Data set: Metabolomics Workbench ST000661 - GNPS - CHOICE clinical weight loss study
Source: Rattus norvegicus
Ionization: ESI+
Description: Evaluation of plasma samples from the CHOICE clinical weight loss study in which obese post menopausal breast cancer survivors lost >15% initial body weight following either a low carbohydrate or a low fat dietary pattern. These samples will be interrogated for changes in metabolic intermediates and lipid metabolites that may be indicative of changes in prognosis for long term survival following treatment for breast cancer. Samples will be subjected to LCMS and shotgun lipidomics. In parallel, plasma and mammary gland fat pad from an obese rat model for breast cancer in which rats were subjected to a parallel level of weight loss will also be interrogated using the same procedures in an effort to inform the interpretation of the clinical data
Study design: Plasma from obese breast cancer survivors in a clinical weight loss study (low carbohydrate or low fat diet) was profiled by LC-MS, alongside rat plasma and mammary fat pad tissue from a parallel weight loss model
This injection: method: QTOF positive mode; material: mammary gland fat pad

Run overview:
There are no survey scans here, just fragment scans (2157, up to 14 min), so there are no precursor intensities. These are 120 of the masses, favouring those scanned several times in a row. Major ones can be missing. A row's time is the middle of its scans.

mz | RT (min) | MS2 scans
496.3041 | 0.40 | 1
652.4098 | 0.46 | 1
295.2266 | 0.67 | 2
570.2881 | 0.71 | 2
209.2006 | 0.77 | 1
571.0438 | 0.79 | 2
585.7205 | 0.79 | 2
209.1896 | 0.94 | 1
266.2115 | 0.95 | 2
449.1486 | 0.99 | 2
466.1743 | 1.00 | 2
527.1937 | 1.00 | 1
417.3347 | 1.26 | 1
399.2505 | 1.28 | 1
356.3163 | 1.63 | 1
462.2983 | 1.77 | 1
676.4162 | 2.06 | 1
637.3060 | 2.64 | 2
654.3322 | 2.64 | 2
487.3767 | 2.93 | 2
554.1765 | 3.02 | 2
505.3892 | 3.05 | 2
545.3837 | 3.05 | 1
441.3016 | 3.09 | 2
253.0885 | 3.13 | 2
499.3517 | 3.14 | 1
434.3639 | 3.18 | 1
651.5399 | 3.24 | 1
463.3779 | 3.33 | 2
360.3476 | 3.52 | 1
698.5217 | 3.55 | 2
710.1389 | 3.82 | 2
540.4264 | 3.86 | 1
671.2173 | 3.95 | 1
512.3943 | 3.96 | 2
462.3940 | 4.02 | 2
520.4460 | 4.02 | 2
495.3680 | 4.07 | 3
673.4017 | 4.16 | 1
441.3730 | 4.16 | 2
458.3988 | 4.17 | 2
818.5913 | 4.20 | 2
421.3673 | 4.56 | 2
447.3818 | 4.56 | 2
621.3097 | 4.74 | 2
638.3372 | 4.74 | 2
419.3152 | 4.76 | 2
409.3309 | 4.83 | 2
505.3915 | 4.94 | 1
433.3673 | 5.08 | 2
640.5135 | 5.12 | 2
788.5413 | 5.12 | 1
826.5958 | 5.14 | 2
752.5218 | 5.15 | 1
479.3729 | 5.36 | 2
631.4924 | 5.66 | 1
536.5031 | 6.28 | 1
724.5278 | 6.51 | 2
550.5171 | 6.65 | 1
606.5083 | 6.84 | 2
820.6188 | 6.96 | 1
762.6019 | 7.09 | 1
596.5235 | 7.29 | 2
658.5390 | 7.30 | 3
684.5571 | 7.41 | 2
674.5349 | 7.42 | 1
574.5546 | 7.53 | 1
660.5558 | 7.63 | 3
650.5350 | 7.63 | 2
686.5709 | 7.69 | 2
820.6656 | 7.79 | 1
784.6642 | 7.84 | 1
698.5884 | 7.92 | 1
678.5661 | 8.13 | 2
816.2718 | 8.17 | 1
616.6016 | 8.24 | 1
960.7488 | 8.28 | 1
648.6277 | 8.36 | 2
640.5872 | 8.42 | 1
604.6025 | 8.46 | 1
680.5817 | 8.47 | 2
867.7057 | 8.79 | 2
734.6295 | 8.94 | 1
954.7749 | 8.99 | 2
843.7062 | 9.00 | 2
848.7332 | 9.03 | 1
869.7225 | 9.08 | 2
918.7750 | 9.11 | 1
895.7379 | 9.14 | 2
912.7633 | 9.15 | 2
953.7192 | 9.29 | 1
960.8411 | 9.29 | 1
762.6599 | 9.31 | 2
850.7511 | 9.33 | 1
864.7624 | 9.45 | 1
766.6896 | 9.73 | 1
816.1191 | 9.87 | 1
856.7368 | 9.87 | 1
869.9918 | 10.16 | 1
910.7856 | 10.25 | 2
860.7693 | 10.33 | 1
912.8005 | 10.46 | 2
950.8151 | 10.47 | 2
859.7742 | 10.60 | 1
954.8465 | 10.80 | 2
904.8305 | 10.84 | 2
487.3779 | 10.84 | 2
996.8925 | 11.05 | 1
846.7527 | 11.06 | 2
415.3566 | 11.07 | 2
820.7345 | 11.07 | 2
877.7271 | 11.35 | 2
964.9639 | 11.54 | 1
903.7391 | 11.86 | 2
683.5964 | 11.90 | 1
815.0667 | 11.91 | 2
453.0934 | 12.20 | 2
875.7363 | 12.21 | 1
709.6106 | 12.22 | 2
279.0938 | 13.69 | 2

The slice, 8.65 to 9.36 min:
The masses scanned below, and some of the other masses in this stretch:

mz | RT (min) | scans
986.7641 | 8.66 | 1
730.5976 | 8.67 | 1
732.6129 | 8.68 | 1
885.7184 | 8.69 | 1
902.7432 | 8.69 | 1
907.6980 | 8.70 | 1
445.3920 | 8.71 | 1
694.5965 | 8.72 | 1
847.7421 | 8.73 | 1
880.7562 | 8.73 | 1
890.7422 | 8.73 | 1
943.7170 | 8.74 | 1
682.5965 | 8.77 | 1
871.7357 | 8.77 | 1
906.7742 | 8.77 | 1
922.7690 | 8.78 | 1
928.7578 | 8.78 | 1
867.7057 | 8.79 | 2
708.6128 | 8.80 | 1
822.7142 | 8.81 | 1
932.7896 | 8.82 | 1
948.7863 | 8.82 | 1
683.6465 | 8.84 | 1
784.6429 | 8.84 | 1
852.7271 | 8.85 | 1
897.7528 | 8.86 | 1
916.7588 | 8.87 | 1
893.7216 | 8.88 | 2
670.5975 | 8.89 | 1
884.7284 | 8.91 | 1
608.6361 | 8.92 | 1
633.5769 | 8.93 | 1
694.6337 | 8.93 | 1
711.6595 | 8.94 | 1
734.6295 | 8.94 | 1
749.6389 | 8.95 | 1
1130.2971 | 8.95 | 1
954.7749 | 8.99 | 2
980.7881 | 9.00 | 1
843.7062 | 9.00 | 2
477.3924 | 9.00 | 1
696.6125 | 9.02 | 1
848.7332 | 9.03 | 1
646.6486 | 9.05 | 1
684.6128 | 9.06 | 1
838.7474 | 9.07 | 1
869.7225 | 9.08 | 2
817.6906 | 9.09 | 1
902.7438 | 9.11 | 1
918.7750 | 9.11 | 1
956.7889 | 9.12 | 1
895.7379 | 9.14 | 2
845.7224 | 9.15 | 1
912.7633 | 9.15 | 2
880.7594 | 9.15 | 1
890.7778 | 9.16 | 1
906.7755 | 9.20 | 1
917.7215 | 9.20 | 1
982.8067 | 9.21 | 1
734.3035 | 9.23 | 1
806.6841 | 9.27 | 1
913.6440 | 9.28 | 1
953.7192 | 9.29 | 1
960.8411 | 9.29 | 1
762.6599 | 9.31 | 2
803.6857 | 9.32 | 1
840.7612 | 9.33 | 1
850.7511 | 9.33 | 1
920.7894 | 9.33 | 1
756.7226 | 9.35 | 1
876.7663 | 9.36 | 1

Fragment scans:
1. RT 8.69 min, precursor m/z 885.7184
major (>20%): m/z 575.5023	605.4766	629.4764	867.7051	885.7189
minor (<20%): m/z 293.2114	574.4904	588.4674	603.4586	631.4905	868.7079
Ion formula probably C53H98NaO8+.
Annotated peaks:
885.7189: C53H98NaO8+ precursor
867.7051: C53H96NaO7+ (loss of H2O)
629.4764: C37H66NaO6+
603.4586: C35H64NaO6+
293.2114: C18H29O3+

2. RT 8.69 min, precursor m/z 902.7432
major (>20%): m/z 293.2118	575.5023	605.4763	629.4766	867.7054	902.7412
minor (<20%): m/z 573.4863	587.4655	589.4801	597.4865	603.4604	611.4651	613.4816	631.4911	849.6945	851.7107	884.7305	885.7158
Ion formula probably C55H100NO8+.
Annotated peaks:
902.7412: C55H100NO8+ precursor
885.7158: C55H97O8+ (loss of NH3)
884.7305: C55H98NO7+ (loss of H2O)
867.7054: C55H95O7+ (loss of H2O + NH3)
849.6945: C55H93O6+ (loss of 2 H2O + NH3)
631.4911: C39H67O6+
629.4766: C39H65O6+
613.4816: C39H65O5+
605.4763: C37H65O6+
603.4604: C37H63O6+
587.4655: C37H63O5+
575.5023: C37H67O4+
573.4863: C37H65O4+
293.2118: C18H29O3+

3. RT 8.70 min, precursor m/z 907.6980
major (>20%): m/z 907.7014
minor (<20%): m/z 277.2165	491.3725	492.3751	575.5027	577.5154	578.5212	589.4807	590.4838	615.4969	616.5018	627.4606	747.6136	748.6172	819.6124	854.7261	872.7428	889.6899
Ion formula C55H96NaO8+; adduct and structure open. This ion alone may not settle the call.
Annotated peaks:
907.7014: C55H96NaO8+ precursor
889.6899: C55H94NaO7+ (loss of H2O)
819.6124: C50H84NaO7+ (loss of C5H12O)
577.5154: C35H70NaO4+
277.2165: C18H29O2+

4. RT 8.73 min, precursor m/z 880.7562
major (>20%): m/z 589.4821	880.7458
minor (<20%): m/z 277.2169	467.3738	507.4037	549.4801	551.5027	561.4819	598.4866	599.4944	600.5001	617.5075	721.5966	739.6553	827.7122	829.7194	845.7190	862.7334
Ion formula C53H102NO8+; adduct and structure open.
Annotated peaks:
845.7190: C53H97O7+ (loss of H2O + NH3)
827.7122: C53H95O6+ (loss of 2 H2O + NH3)
721.5966: C44H81O7+
551.5027: C35H67O4+
507.4037: C31H55O5+
467.3738: C28H51O5+
277.2169: C18H29O2+

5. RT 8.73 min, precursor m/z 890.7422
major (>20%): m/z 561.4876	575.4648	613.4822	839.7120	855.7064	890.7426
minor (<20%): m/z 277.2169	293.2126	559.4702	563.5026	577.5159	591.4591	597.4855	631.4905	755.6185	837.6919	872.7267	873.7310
Ion formula probably C54H100NO8+.
Annotated peaks:
890.7426: C54H100NO8+ precursor
855.7064: C54H95O7+ (loss of H2O + NH3)
631.4905: C39H67O6+
591.4591: C36H63O6+
575.4648: C36H63O5+
563.5026: C36H67O4+
561.4876: C36H65O4+
559.4702: C36H63O4+
293.2126: C18H29O3+
277.2169: C18H29O2+

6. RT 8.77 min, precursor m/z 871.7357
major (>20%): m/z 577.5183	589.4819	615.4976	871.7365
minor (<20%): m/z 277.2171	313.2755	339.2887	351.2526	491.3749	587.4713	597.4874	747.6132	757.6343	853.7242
Ion formula probably C55H99O7+.
Annotated peaks:
871.7365: C55H99O7+ precursor
853.7242: C55H97O6+ (loss of H2O)
757.6343: C48H85O6+
747.6132: C46H83O7+
615.4976: C39H67O5+
589.4819: C37H65O5+
577.5183: C37H69O4+
277.2171: C18H29O2+

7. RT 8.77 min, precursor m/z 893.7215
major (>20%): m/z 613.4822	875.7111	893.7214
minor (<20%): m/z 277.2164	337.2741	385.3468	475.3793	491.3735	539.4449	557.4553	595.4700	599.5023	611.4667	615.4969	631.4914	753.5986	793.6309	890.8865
Ion formula probably C57H97O7+.
Annotated peaks:
893.7214: C57H97O7+ precursor
875.7111: C57H95O6+ (loss of H2O)
793.6309: C51H85O6+
631.4914: C39H67O6+
615.4969: C39H67O5+
613.4822: C39H65O5+
611.4667: C39H63O5+
599.5023: C39H67O4+
595.4700: C39H63O4+
557.4553: C36H61O4+
539.4449: C36H59O3+
491.3735: C30H51O5+
475.3793: C30H51O4+
385.3468: C27H45O+
337.2741: C21H37O3+
277.2164: C18H29O2+

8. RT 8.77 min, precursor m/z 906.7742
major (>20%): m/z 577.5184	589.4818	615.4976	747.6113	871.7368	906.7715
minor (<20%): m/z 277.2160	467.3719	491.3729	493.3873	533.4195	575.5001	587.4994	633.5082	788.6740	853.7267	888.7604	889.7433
Ion formula C55H104NO8+; adduct and structure open.
Annotated peaks:
906.7715: C55H104NO8+ precursor
871.7368: C55H99O7+ (loss of H2O + NH3)
853.7267: C55H97O6+ (loss of 2 H2O + NH3)
747.6113: C46H83O7+
589.4818: C37H65O5+
577.5184: C37H69O4+
491.3729: C30H51O5+
277.2160: C18H29O2+

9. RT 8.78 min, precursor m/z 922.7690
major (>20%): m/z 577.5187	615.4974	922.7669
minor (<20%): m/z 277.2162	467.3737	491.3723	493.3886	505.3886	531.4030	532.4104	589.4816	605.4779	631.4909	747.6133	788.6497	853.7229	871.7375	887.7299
Ion formula probably C55H104NO9+.
Annotated peaks:
922.7669: C55H104NO9+ precursor
887.7299: C55H99O8+ (loss of H2O + NH3)
747.6133: C46H83O7+
605.4779: C37H65O6+
589.4816: C37H65O5+
577.5187: C37H69O4+
505.3886: C31H53O5+
493.3886: C30H53O5+
491.3723: C30H51O5+
467.3737: C28H51O5+
277.2162: C18H29O2+

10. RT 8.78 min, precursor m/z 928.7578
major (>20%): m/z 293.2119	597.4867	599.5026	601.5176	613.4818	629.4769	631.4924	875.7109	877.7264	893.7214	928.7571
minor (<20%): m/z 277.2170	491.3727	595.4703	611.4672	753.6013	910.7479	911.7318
C57H102NO8+; most likely C57H98O8 as [M+NH4]+. No structure assigned. Likely class: Glycerolipids.
Annotated peaks:
928.7571: C57H102NO8+ precursor
911.7318: C57H99O8+ (loss of NH3)
910.7479: C57H100NO7+ (loss of H2O)
893.7214: C57H97O7+ (loss of H2O + NH3)
875.7109: C57H95O6+ (loss of 2 H2O + NH3)
753.6013: C48H81O6+
631.4924: C39H67O6+
629.4769: C39H65O6+
613.4818: C39H65O5+
611.4672: C39H63O5+
601.5176: C39H69O4+
599.5026: C39H67O4+
597.4867: C39H65O4+
595.4703: C39H63O4+
491.3727: C30H51O5+
293.2119: C18H29O3+
277.2170: C18H29O2+

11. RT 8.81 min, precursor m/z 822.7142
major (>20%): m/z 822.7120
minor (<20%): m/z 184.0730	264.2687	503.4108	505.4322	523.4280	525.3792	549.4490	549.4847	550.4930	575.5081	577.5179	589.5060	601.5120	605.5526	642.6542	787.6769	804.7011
Neutral losses: H2O + NH3 to 787.6769, C6H12O6 to 642.6542. No confident formula. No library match.

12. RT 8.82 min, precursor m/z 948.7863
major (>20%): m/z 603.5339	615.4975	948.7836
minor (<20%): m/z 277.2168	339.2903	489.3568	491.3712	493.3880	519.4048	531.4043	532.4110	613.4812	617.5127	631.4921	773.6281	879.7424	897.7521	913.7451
Ion formula probably C57H106NO9+.
Annotated peaks:
948.7836: C57H106NO9+ precursor
913.7451: C57H101O8+ (loss of H2O + NH3)
773.6281: C48H85O7+
631.4921: C39H67O6+
617.5127: C39H69O5+
615.4975: C39H67O5+
603.5339: C39H71O4+
531.4043: C33H55O5+
519.4048: C32H55O5+
493.3880: C30H53O5+
491.3712: C30H51O5+
489.3568: C30H49O5+
339.2903: C21H39O3+
277.2168: C18H29O2+

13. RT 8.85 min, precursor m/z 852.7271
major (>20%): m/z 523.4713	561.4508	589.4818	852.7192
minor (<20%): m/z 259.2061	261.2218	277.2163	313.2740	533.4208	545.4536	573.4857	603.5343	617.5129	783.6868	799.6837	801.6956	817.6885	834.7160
Neutral losses: H2O to 834.7160, H2O + NH3 to 817.6885. No confident formula. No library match.

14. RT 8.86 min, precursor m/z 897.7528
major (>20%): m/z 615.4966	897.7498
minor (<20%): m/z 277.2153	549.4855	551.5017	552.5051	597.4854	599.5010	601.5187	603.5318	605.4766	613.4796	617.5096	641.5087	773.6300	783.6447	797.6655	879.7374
Ion formula probably C55H102NaO7+.
Annotated peaks:
897.7498: C55H102NaO7+ precursor
879.7374: C55H100NaO6+ (loss of H2O)
783.6447: C48H88NaO6+
617.5096: C37H70NaO5+
613.4796: C37H66NaO5+

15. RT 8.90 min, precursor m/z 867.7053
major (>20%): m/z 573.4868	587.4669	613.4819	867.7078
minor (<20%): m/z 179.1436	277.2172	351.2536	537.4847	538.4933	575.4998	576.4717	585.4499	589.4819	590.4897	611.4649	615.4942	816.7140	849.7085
Ion formula probably C55H95O7+.
Annotated peaks:
867.7078: C55H95O7+ precursor
613.4819: C39H65O5+
611.4649: C39H63O5+
589.4819: C37H65O5+
587.4669: C37H63O5+
585.4499: C37H61O5+
573.4868: C37H65O4+
277.2172: C18H29O2+

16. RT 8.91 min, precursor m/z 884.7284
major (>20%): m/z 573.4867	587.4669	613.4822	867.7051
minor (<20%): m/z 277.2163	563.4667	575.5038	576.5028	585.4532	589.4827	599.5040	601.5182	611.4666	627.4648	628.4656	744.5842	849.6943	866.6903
C55H98NO7+; most likely C55H94O7 as [M+NH4]+. No structure assigned.
Annotated peaks:
867.7051: C55H95O7+ (loss of NH3)
613.4822: C39H65O5+
611.4666: C39H63O5+
601.5182: C39H69O4+
599.5040: C39H67O4+
589.4827: C37H65O5+
587.4669: C37H63O5+
585.4532: C37H61O5+
573.4867: C37H65O4+
277.2163: C18H29O2+

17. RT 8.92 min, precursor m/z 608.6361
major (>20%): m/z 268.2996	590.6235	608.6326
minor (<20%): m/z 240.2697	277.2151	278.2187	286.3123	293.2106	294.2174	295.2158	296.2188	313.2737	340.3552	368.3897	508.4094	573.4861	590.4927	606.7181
C40H82NO2+; most likely C40H81NO2 as [M+H]+. No structure assigned. This scan alone may not settle the call.
Annotated peaks:
608.6326: C40H82NO2+ precursor
590.6235: C40H80NO+ (loss of H2O)
368.3897: C24H50NO+
286.3123: C18H40NO+
268.2996: C18H38N+
240.2697: C16H34N+

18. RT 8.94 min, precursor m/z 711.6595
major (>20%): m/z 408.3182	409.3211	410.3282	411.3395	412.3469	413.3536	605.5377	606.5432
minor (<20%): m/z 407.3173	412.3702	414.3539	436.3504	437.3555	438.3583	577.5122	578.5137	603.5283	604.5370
Ion formula probably C43H87N2O5+. Some main peaks are unassigned, so the spectrum may be mixed.

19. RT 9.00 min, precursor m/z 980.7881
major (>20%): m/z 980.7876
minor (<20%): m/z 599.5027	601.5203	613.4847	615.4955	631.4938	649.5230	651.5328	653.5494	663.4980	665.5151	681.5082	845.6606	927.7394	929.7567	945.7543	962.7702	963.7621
Ion formula probably C61H106NO8+.
Annotated peaks:
980.7876: C61H106NO8+ precursor
963.7621: C61H103O8+ (loss of NH3)
945.7543: C61H101O7+ (loss of H2O + NH3)
927.7394: C61H99O6+ (loss of 2 H2O + NH3)
681.5082: C43H69O6+
665.5151: C43H69O5+
663.4980: C43H67O5+
653.5494: C43H73O4+
651.5328: C43H71O4+
649.5230: C43H69O4+
631.4938: C39H67O6+
615.4955: C39H67O5+
613.4847: C39H65O5+
601.5203: C39H69O4+
599.5027: C39H67O4+

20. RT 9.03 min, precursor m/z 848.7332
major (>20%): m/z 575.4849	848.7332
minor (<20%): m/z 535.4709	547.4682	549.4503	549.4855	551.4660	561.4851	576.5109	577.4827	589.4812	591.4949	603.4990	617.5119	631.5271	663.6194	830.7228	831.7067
Ion formula probably C52H98NO7+.
Annotated peaks:
848.7332: C52H98NO7+ precursor
831.7067: C52H95O7+ (loss of NH3)
830.7228: C52H96NO6+ (loss of H2O)
631.5271: C40H71O5+
617.5119: C39H69O5+
603.4990: C38H67O5+
589.4812: C37H65O5+
577.4827: C36H65O5+
576.5109: C37H68O4+•
561.4851: C36H65O4+
551.4660: C34H63O5+
549.4855: C35H65O4+
549.4503: C34H61O5+
535.4709: C34H63O4+

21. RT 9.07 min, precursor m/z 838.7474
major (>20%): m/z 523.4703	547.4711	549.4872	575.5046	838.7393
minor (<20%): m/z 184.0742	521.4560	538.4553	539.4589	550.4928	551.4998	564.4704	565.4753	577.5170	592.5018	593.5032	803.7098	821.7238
Neutral losses: NH3 to 821.7238, H2O + NH3 to 803.7098. No confident formula. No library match.

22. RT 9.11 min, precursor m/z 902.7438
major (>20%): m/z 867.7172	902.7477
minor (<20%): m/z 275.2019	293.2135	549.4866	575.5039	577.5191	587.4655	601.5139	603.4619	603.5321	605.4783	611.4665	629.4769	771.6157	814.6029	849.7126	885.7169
Ion formula C55H100NO8+; adduct and structure open. Likely class: Glycerolipids.
Annotated peaks:
902.7477: C55H100NO8+ precursor
885.7169: C55H97O8+ (loss of NH3)
771.6157: C48H83O7+
629.4769: C39H65O6+
605.4783: C37H65O6+
603.5321: C39H71O4+
603.4619: C37H63O6+
587.4655: C37H63O5+
577.5191: C37H69O4+
575.5039: C37H67O4+
549.4866: C35H65O4+
275.2019: C18H27O2+

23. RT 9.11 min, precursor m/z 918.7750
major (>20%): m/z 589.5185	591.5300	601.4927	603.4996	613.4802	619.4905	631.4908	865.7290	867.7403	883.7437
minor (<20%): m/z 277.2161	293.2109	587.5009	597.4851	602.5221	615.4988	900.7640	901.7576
Ion formula probably C56H104NO8+.
Annotated peaks:
900.7640: C56H102NO7+ (loss of H2O)
883.7437: C56H99O7+ (loss of H2O + NH3)
865.7290: C56H97O6+ (loss of 2 H2O + NH3)
631.4908: C39H67O6+
619.4905: C38H67O6+
615.4988: C39H67O5+
603.4996: C38H67O5+
589.5185: C38H69O4+
587.5009: C38H67O4+
293.2109: C18H29O3+
277.2161: C18H29O2+

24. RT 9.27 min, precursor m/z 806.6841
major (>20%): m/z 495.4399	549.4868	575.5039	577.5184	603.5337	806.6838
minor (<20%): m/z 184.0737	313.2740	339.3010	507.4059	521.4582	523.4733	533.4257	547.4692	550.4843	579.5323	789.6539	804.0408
Ion formula probably C49H92NO7+.
Annotated peaks:
806.6838: C49H92NO7+ precursor
603.5337: C39H71O4+
577.5184: C37H69O4+
575.5039: C37H67O4+
549.4868: C35H65O4+
523.4733: C33H63O4+
521.4582: C33H61O4+
507.4059: C31H55O5+
495.4399: C31H59O4+

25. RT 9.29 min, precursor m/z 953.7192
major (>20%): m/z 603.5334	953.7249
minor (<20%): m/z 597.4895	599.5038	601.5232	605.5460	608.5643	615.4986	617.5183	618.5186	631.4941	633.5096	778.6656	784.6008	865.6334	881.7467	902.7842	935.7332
Ion formula probably C57H102KO8+.
Annotated peaks:
953.7249: C57H102KO8+ precursor
865.6334: C52H90KO7+ (loss of C5H12O)
784.6008: C47H85KO6+•
633.5096: C39H69O6+
631.4941: C39H67O6+
617.5183: C39H69O5+
615.4986: C39H67O5+
605.5460: C41H74K+
603.5334: C39H71O4+
601.5232: C39H69O4+
599.5038: C39H67O4+

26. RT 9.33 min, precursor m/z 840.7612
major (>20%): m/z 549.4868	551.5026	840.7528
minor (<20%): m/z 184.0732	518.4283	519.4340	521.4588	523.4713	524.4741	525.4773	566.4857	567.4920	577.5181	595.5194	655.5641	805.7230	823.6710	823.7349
Neutral losses: NH3 to 823.7349, H2O + NH3 to 805.7230. No confident formula. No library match.

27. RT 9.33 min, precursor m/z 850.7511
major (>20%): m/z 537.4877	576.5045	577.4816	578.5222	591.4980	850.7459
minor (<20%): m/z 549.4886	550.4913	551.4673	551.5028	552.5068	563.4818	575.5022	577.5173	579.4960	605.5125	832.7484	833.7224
Ion formula probably C52H100NO7+.
Annotated peaks:
850.7459: C52H100NO7+ precursor
833.7224: C52H97O7+ (loss of NH3)
605.5125: C38H69O5+
591.4980: C37H67O5+
579.4960: C36H67O5+
577.5173: C37H69O4+
577.4816: C36H65O5+
575.5022: C37H67O4+
551.5028: C35H67O4+
551.4673: C34H63O5+
549.4886: C35H65O4+
537.4877: C34H65O4+

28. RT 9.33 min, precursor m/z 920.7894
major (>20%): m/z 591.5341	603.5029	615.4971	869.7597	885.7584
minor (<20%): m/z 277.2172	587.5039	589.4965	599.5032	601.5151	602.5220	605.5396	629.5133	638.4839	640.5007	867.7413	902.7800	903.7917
Ion formula probably C56H106NO8+.
Annotated peaks:
902.7800: C56H104NO7+ (loss of H2O)
885.7584: C56H101O7+ (loss of H2O + NH3)
867.7413: C56H99O6+ (loss of 2 H2O + NH3)
603.5029: C38H67O5+
591.5341: C38H71O4+
587.5039: C38H67O4+
277.2172: C18H29O2+

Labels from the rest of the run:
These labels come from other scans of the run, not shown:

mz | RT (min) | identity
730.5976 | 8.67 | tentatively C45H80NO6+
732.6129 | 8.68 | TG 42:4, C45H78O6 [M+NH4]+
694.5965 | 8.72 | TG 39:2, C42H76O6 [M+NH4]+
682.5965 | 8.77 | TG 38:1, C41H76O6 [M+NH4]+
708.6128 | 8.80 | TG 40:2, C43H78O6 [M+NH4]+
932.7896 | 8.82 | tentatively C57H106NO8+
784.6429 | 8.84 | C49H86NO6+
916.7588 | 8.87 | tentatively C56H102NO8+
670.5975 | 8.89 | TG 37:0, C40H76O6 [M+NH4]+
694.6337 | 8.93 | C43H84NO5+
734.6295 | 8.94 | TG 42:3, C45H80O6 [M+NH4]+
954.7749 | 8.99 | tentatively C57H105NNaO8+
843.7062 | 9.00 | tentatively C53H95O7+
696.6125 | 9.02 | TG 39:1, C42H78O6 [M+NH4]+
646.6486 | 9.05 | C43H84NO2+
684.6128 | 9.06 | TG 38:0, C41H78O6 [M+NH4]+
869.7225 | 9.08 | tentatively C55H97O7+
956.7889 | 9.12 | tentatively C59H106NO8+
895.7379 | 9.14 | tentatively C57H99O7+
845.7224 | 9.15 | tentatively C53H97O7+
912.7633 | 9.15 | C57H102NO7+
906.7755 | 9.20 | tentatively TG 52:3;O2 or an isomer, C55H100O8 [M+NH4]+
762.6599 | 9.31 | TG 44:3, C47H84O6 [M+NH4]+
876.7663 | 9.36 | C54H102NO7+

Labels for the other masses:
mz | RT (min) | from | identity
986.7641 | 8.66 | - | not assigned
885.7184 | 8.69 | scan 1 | tentatively C53H98NaO8+
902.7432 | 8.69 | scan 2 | tentatively C55H100NO8+
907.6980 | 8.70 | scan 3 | probably C55H96NaO8+
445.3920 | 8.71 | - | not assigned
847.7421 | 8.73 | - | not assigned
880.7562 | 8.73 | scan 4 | C53H102NO8+
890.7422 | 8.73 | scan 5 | tentatively C54H100NO8+
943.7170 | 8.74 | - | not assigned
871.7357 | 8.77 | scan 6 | tentatively C55H99O7+
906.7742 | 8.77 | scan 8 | C55H104NO8+
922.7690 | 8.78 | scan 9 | tentatively C55H104NO9+
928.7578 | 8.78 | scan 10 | probably C57H98O8 [M+NH4]+
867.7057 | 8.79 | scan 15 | tentatively C55H95O7+
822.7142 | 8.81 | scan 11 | not assigned
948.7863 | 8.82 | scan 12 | tentatively C57H106NO9+
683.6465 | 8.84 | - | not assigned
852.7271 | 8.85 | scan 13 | not assigned
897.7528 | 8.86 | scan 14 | tentatively C55H102NaO7+
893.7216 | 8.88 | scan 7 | tentatively C57H97O7+
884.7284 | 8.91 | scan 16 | probably C55H94O7 [M+NH4]+
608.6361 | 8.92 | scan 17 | probably C40H81NO2 [M+H]+
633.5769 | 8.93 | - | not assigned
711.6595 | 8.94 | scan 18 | tentatively C43H87N2O5+ (the spectrum may be mixed)
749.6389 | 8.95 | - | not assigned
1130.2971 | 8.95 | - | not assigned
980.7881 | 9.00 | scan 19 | tentatively C61H106NO8+
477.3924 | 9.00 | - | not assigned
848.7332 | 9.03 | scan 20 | tentatively C52H98NO7+
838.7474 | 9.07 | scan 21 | not assigned
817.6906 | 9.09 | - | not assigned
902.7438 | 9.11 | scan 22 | C55H100NO8+
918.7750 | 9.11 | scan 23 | tentatively C56H104NO8+
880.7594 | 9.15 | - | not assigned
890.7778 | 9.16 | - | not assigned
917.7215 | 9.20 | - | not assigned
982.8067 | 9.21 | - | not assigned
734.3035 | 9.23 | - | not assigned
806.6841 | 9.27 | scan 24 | tentatively C49H92NO7+
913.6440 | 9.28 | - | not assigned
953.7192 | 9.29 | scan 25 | tentatively C57H102KO8+
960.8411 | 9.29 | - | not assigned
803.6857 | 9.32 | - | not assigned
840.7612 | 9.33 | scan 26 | not assigned
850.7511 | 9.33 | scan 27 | tentatively C52H100NO7+
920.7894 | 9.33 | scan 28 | tentatively C56H106NO8+
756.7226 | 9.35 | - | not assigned